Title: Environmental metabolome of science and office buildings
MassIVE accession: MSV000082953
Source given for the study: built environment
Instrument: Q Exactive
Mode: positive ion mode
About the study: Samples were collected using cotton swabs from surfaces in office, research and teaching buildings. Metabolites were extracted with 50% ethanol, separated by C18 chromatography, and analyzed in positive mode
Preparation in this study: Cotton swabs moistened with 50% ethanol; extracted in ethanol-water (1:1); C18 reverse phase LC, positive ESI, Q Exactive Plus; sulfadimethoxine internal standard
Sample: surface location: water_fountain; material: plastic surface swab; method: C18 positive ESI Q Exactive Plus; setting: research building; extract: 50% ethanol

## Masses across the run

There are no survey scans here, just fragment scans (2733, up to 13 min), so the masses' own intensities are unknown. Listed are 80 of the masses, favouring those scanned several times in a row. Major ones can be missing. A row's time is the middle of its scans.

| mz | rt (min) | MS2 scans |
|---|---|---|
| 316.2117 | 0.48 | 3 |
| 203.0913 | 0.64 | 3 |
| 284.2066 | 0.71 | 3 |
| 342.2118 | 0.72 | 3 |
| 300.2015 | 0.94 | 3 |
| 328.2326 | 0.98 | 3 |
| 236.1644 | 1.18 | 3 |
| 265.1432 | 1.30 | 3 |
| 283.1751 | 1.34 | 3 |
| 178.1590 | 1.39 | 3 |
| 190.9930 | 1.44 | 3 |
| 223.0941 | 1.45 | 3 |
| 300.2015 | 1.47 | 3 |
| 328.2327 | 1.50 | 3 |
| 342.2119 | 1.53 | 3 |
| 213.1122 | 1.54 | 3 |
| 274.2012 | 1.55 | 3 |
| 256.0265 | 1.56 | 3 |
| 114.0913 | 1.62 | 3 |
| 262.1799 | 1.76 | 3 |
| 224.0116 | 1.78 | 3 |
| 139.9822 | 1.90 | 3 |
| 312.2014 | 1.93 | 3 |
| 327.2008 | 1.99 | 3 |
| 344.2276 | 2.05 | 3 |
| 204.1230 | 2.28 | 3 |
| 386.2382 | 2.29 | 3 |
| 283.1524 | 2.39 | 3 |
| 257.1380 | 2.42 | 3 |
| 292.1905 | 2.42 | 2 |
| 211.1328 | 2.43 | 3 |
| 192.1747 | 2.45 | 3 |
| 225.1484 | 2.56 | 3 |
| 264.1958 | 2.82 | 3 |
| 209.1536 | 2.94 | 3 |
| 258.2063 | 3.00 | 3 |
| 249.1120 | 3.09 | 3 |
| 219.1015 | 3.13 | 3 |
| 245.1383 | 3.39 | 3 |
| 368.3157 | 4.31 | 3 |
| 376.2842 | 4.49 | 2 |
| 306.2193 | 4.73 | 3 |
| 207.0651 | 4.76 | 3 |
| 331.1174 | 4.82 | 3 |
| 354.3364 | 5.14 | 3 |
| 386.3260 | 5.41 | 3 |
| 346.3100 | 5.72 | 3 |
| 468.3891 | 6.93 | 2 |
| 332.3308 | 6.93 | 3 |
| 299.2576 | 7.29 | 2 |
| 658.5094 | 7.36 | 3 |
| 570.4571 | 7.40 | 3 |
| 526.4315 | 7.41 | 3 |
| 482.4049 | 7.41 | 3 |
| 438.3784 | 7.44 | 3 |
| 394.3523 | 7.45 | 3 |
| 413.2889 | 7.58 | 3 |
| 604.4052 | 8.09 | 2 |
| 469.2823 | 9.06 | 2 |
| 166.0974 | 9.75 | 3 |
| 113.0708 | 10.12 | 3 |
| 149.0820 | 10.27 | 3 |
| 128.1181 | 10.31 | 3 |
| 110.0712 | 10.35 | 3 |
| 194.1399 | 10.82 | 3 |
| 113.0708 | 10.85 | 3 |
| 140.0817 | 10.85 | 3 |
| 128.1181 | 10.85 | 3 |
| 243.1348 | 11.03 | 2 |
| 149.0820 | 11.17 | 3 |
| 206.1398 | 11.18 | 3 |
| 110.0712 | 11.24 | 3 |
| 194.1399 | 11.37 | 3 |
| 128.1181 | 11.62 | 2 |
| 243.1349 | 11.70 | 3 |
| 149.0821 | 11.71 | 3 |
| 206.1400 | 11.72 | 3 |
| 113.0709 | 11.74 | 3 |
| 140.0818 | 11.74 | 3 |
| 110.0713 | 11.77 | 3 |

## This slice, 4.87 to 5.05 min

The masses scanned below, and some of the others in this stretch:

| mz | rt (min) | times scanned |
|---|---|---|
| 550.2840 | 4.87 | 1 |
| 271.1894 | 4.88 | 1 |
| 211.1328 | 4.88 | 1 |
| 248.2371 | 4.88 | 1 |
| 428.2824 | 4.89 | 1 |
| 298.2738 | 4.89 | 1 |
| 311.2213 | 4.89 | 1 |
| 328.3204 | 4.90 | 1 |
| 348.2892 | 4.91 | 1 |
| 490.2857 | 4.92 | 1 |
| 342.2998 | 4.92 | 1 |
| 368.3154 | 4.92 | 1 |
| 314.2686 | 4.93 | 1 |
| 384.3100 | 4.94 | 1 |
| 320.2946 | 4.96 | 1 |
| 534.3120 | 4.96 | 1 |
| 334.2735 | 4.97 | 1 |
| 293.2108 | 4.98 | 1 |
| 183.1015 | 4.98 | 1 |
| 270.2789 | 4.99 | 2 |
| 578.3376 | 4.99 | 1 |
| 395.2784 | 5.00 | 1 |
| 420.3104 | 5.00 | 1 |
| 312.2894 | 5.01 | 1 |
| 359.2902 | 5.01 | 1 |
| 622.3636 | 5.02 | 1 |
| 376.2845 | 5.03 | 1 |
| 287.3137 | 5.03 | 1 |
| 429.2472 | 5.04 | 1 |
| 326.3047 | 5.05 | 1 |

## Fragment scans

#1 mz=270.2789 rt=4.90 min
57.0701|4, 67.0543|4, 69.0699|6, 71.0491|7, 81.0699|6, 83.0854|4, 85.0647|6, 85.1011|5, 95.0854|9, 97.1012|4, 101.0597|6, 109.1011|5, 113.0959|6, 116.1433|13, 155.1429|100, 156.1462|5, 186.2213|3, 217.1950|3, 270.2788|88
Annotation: Ion formula C17H36NO+; adduct and structure open. May be an in-source fragment. Confidence 0.99.
Assigned peaks:
- 67.0543 C5H7+
- 69.0699 C5H9+
- 71.0491 C4H7O+
- 81.0699 C6H9+
- 83.0854 C6H11+
- 85.0647 C5H9O+
- 85.1011 C6H13+
- 95.0854 C7H11+
- 97.1012 C7H13+
- 109.1011 C8H13+
- 113.0959 C7H13O+
- 116.1433 C7H18N+
- 155.1429 C10H19O+
- 270.2788 C17H36NO+ precursor

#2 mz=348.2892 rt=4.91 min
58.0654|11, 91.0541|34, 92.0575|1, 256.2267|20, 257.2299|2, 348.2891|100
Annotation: C22H38NO2+; most likely C22H38NO2 as [M]+. No structure assigned. Confidence 0.97. Class: Benzene and substituted derivatives.
Possible structures for C22H38NO2 [M]+ (probability):
- C[N+](C)(CCCCCCCCCCCCC(=O)O)Cc1ccccc1 (in silico): 0.16
- Benzyl-(1-methoxycarbonyl-undecyl)-dimethyl-ammonium, CCCCCCCCCCC(C(=O)OC)[N+](C)(C)Cc1ccccc1: 0.07
- none of these: 0.77
Assigned peaks:
- 58.0654 C3H8N+
- 91.0541 C7H7+
- 256.2267 C15H30NO2+
- 348.2891 C22H38NO2+ precursor

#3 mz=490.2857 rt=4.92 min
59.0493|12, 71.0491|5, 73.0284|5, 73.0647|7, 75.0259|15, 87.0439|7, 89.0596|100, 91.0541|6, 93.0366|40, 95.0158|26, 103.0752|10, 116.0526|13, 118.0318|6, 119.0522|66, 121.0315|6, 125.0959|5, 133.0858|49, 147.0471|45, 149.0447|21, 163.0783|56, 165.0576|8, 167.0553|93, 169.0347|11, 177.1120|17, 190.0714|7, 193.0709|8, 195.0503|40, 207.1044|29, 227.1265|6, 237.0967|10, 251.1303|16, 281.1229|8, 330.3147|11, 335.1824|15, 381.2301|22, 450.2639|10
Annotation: Tentative composition C20H44NO12+. This spectrum alone may not be enough to confirm it. Confidence 0.68.
Assigned peaks:
- 59.0493 C3H7O+
- 71.0491 C4H7O+
- 73.0284 C3H5O2+
- 73.0647 C4H9O+
- 87.0439 C4H7O2+
- 89.0596 C4H9O2+
- 91.0541 C7H7+
- 103.0752 C5H11O2+
- 125.0959 C8H13O+
- 133.0858 C6H13O3+
- 149.0447 C5H9O5+
- 167.0553 C5H11O6+
- 169.0347 C4H9O7+
- 177.1120 C8H17O4+
- 190.0714 C7H12NO5+
- 193.0709 C7H13O6+
- 195.0503 C6H11O7+
- 207.1044 C15H13N+•
- 237.0967 C9H17O7+
- 251.1303 C17H17NO+•

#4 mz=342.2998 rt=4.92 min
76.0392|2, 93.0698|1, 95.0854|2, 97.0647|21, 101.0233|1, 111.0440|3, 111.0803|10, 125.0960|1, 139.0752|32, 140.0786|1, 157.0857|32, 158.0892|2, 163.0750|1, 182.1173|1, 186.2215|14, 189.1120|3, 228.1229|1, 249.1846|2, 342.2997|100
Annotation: C20H40NO3+; most likely C20H39NO3 as [M+H]+. No structure assigned. A better scan would help confirm this. Confidence 0.72.
Assigned peaks:
- 76.0392 C2H6NO2+
- 93.0698 C7H9+
- 95.0854 C7H11+
- 97.0647 C6H9O+
- 111.0440 C6H7O2+
- 111.0803 C7H11O+
- 125.0960 C8H13O+
- 139.0752 C8H11O2+
- 157.0857 C8H13O3+
- 186.2215 C12H28N+
- 342.2997 C20H40NO3+ precursor

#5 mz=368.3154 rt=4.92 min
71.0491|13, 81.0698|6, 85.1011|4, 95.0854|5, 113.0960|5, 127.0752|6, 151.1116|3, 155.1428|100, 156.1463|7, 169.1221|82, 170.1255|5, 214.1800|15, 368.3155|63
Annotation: Ion formula C22H42NO3+; adduct and structure open. Confidence 0.94.
Assigned peaks:
- 71.0491 C4H7O+
- 81.0698 C6H9+
- 95.0854 C7H11+
- 113.0960 C7H13O+
- 127.0752 C7H11O2+
- 155.1428 C10H19O+
- 169.1221 C10H17O2+
- 214.1800 C12H24NO2+
- 368.3155 C22H42NO3+ precursor

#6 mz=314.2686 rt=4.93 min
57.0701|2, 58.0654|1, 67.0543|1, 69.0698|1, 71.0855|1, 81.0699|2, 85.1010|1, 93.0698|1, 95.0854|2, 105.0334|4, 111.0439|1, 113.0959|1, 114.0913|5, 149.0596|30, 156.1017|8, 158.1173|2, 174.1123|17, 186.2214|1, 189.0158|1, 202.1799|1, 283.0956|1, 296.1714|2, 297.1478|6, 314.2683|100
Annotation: Tentative composition C18H36NO3+.

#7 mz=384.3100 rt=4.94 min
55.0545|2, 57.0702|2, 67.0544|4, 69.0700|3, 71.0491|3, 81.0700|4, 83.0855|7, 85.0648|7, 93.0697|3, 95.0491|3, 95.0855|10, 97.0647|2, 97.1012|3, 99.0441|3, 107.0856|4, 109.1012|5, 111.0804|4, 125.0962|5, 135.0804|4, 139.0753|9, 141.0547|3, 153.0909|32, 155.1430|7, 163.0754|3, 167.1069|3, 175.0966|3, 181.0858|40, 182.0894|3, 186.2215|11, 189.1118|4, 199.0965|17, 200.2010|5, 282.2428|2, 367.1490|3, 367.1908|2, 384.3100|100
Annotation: Tentative composition C22H42NO4+. Confidence 0.81.
Assigned peaks:
- 55.0545 C4H7+
- 57.0702 C4H9+
- 67.0544 C5H7+
- 69.0700 C5H9+
- 71.0491 C4H7O+
- 81.0700 C6H9+
- 83.0855 C6H11+
- 85.0648 C5H9O+
- 93.0697 C7H9+
- 95.0491 C6H7O+
- 95.0855 C7H11+
- 97.0647 C6H9O+
- 97.1012 C7H13+
- 99.0441 C5H7O2+
- 107.0856 C8H11+
- 109.1012 C8H13+
- 111.0804 C7H11O+
- 125.0962 C8H13O+
- 135.0804 C9H11O+
- 139.0753 C8H11O2+
- 141.0547 C7H9O3+
- 153.0909 C9H13O2+
- 155.1430 C10H19O+
- 163.0754 C10H11O2+
- 167.1069 C10H15O2+
- 175.0966 C8H15O4+
- 181.0858 C10H13O3+
- 186.2215 C12H28N+
- 189.1118 C9H17O4+
- 199.0965 C10H15O4+
- 200.2010 C12H26NO+
- 282.2428 C17H32NO2+
- 384.3100 C22H42NO4+ precursor

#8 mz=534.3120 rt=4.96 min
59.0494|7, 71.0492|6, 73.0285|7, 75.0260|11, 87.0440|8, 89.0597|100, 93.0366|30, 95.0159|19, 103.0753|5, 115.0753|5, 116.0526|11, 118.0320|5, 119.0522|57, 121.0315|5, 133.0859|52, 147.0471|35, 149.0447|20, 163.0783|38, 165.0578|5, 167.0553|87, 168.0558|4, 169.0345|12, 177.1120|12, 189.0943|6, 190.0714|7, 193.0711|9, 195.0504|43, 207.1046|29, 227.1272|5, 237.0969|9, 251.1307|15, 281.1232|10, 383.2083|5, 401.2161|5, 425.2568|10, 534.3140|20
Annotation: Low-mass fragments fit 149.0447 C5H9O5+, 133.0859 C6H13O3+, 115.0753 C6H11O2+, 103.0753 C5H11O2+, 89.0597 C4H9O2+, 87.0440 C4H7O2+, 73.0285 C3H5O2+, 71.0492 C4H7O+, 59.0494 C3H7O+.

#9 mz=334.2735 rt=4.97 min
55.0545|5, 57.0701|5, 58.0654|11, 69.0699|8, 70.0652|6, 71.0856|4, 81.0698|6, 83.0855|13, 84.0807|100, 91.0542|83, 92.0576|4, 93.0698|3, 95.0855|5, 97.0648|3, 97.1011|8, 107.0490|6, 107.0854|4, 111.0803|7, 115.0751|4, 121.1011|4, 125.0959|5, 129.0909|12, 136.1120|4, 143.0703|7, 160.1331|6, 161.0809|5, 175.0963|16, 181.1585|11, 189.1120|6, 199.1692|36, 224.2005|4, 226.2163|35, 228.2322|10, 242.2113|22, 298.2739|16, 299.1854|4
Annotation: Formula candidates: C21H36NO2+ 0.72. If right, neutral C21H35NO2, [M+H]+. If C21H36NO2+: assigned ions: 242.2113 C14H28NO2+, 228.2322 C14H30NO+, 226.2163 C14H28NO+, 199.1692 C12H23O2+, 181.1585 C12H21O+, 160.1331 C8H18NO2+, 136.1120 C9H14N+, 129.0909 C7H13O2+, 125.0959 C8H13O+, 121.1011 C9H13+, 111.0803 C7H11O+, 107.0854 C8H11+, 107.0490 C7H7O+, 97.1011 C7H13+, 95.0855 C7H11+, 91.0542 C7H7+, 84.0807 C5H10N+, 83.0855 C6H11+, 81.0698 C6H9+, 70.0652 C4H8N+, 69.0699 C5H9+, 58.0654 C3H8N+, 57.0701 C4H9+, 55.0545 C4H7+.

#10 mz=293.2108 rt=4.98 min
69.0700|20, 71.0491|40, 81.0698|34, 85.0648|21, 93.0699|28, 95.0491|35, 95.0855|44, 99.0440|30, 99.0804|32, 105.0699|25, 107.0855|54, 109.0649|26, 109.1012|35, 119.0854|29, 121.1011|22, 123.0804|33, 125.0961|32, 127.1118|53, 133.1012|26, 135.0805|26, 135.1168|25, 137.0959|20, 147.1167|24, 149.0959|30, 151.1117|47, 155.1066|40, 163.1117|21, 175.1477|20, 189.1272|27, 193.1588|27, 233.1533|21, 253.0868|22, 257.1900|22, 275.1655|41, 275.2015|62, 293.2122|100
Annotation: Ion formula C18H29O3+; adduct and structure open. Confidence 1.00.
Assigned peaks:
- 69.0700 C5H9+
- 71.0491 C4H7O+
- 81.0698 C6H9+
- 85.0648 C5H9O+
- 93.0699 C7H9+
- 95.0491 C6H7O+
- 95.0855 C7H11+
- 99.0440 C5H7O2+
- 99.0804 C6H11O+
- 105.0699 C8H9+
- 107.0855 C8H11+
- 109.0649 C7H9O+
- 109.1012 C8H13+
- 119.0854 C9H11+
- 121.1011 C9H13+
- 123.0804 C8H11O+
- 125.0961 C8H13O+
- 127.1118 C8H15O+
- 133.1012 C10H13+
- 135.0805 C9H11O+
- 135.1168 C10H15+
- 137.0959 C9H13O+
- 147.1167 C11H15+
- 149.0959 C10H13O+
- 151.1117 C10H15O+
- 155.1066 C9H15O2+
- 163.1117 C11H15O+
- 175.1477 C13H19+
- 189.1272 C13H17O+
- 193.1588 C13H21O+
- 233.1533 C15H21O2+
- 257.1900 C18H25O+
- 293.2122 C18H29O3+ precursor

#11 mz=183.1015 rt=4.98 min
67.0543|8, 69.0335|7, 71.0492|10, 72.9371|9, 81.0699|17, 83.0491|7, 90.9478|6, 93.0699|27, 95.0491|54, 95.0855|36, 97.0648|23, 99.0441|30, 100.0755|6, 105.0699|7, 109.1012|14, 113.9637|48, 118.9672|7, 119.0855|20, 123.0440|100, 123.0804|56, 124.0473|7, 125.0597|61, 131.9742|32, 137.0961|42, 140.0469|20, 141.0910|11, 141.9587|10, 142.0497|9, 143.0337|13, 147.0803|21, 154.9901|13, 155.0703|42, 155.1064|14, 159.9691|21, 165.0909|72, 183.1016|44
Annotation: Ion formula C10H15O3+; adduct and structure open. Confidence 1.00.
Assigned peaks:
- 67.0543 C5H7+
- 69.0335 C4H5O+
- 71.0492 C4H7O+
- 81.0699 C6H9+
- 83.0491 C5H7O+
- 93.0699 C7H9+
- 95.0491 C6H7O+
- 95.0855 C7H11+
- 97.0648 C6H9O+
- 99.0441 C5H7O2+
- 105.0699 C8H9+
- 109.1012 C8H13+
- 119.0855 C9H11+
- 123.0440 C7H7O2+
- 123.0804 C8H11O+
- 125.0597 C7H9O2+
- 137.0961 C9H13O+
- 140.0469 C7H8O3+•
- 141.0910 C8H13O2+
- 147.0803 C10H11O+
- 155.0703 C8H11O3+
- 155.1064 C9H15O2+
- 165.0909 C10H13O2+
- 183.1016 C10H15O3+ precursor

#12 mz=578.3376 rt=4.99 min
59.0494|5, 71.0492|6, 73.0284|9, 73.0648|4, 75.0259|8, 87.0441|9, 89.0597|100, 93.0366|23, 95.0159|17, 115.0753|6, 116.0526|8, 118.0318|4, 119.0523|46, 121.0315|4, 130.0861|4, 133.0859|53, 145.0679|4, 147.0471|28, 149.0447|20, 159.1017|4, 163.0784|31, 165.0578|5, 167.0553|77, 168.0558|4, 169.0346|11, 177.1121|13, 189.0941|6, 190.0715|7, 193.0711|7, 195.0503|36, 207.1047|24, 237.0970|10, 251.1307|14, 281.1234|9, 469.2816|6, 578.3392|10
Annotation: Low-mass fragments fit 149.0447 C5H9O5+, 133.0859 C6H13O3+, 115.0753 C6H11O2+, 89.0597 C4H9O2+, 87.0441 C4H7O2+, 73.0284 C3H5O2+, 71.0492 C4H7O+.

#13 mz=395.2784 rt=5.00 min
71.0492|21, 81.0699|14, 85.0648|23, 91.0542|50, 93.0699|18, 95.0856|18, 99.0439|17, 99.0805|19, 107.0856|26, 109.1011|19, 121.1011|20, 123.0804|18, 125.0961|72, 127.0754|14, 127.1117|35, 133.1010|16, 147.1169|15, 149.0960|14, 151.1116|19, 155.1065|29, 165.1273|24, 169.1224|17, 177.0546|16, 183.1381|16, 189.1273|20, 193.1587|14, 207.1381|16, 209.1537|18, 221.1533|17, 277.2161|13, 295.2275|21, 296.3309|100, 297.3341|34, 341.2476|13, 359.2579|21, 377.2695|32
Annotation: Mass differences fit 2 H2O to 359.2579, 3 H2O to 341.2476. Low-mass fragments fit 169.1224 C10H17O2+, 165.1273 C11H17O+, 155.1065 C9H15O2+, 151.1116 C10H15O+, 149.0960 C10H13O+, 147.1169 C11H15+, 133.1010 C10H13+, 127.1117 C8H15O+, 127.0754 C7H11O2+, 125.0961 C8H13O+, 123.0804 C8H11O+, 121.1011 C9H13+, 109.1011 C8H13+, 107.0856 C8H11+, 99.0805 C6H11O+, 99.0439 C5H7O2+, 95.0856 C7H11+, 93.0699 C7H9+, 91.0542 C7H7+, 85.0648 C5H9O+, 81.0699 C6H9+, 71.0492 C4H7O+.

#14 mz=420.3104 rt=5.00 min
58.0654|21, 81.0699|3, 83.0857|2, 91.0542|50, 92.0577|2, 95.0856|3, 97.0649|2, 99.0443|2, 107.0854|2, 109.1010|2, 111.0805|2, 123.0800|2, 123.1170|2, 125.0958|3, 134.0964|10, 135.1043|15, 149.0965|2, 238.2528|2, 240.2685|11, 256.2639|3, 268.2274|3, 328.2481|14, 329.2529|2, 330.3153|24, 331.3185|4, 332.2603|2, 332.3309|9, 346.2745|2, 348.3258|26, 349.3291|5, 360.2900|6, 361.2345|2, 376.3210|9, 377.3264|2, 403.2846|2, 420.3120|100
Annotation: Tentative composition C25H42NO4+. This spectrum alone may not be enough to confirm it. Confidence 0.64.
Assigned peaks:
- 81.0699 C6H9+
- 91.0542 C7H7+
- 95.0856 C7H11+
- 97.0649 C6H9O+
- 107.0854 C8H11+
- 109.1010 C8H13+
- 123.1170 C9H15+
- 125.0958 C8H13O+
- 238.2528 C16H32N+
- 240.2685 C16H34N+
- 256.2639 C16H34NO+
- 268.2274 C16H30NO2+
- 328.2481 C18H34NO4+
- 330.3153 C23H40N+
- 332.3309 C23H42N+
- 346.2745 C22H36NO2+
- 348.3258 C23H42NO+
- 360.2900 C23H38NO2+
- 376.3210 C24H42NO2+
- 420.3120 C25H42NO4+ precursor

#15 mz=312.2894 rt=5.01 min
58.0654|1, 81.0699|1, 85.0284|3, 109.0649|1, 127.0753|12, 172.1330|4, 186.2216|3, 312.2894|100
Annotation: C19H38NO2+; most likely C19H38NO2 as [M]+. No structure assigned. Confidence 0.82.
Assigned peaks:
- 58.0654 C3H8N+
- 81.0699 C6H9+
- 85.0284 C4H5O2+
- 109.0649 C7H9O+
- 127.0753 C7H11O2+
- 172.1330 C9H18NO2+
- 186.2216 C12H28N+
- 312.2894 C19H38NO2+ precursor

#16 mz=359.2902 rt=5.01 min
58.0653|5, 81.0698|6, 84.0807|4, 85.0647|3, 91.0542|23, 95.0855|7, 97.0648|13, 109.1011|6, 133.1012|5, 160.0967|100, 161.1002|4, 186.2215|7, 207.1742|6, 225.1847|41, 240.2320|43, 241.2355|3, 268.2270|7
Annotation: Formula candidates: C19H39N2O4+ 0.60. If right, neutral C19H38N2O4, [M+H]+. If C19H39N2O4+: assigned product ions: 268.2270 C16H30NO2+, 240.2320 C15H30NO+, 225.1847 C14H25O2+, 186.2215 C12H28N+, 160.0967 C7H14NO3+, 133.1012 C10H13+, 109.1011 C8H13+, 97.0648 C6H9O+, 95.0855 C7H11+, 91.0542 C7H7+, 84.0807 C5H10N+, 81.0698 C6H9+, 58.0653 C3H8N+.

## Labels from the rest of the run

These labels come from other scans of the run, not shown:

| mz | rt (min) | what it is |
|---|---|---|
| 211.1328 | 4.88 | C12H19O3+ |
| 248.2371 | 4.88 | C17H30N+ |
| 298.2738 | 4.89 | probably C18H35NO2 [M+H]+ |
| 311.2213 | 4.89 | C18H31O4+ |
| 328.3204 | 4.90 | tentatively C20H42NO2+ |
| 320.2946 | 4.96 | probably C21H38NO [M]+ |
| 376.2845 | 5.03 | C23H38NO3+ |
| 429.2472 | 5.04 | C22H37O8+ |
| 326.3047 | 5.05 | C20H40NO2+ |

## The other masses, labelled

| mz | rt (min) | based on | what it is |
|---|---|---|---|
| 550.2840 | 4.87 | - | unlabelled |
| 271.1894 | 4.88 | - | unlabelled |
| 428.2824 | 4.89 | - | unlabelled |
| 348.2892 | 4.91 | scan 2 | probably C22H38NO2 [M]+ |
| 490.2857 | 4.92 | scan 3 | tentatively C20H44NO12+, in a PEG-type series, so probably a contaminant |
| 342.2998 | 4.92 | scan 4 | probably C20H39NO3 [M+H]+ |
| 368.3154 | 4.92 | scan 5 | C22H42NO3+ |
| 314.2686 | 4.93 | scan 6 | tentatively C18H36NO3+ |
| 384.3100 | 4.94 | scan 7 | tentatively C22H42NO4+ |
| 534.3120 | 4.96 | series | probably a PEG-type polymer or detergent, in a series 44.026 Da apart in neutral mass |
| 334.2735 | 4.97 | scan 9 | unlabelled |
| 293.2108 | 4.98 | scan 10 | C18H29O3+ |
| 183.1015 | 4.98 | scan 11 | C10H15O3+ |
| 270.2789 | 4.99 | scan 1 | C17H36NO+ |
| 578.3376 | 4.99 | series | probably a PEG-type polymer or detergent, in a series 44.026 Da apart in neutral mass |
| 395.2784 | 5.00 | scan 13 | unlabelled |
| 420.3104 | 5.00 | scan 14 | tentatively C25H42NO4+ |
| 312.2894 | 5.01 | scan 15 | probably C19H38NO2 [M]+ |
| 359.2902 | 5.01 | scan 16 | unlabelled |
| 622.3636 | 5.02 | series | probably a PEG-type polymer or detergent, in a series 44.026 Da apart in neutral mass |
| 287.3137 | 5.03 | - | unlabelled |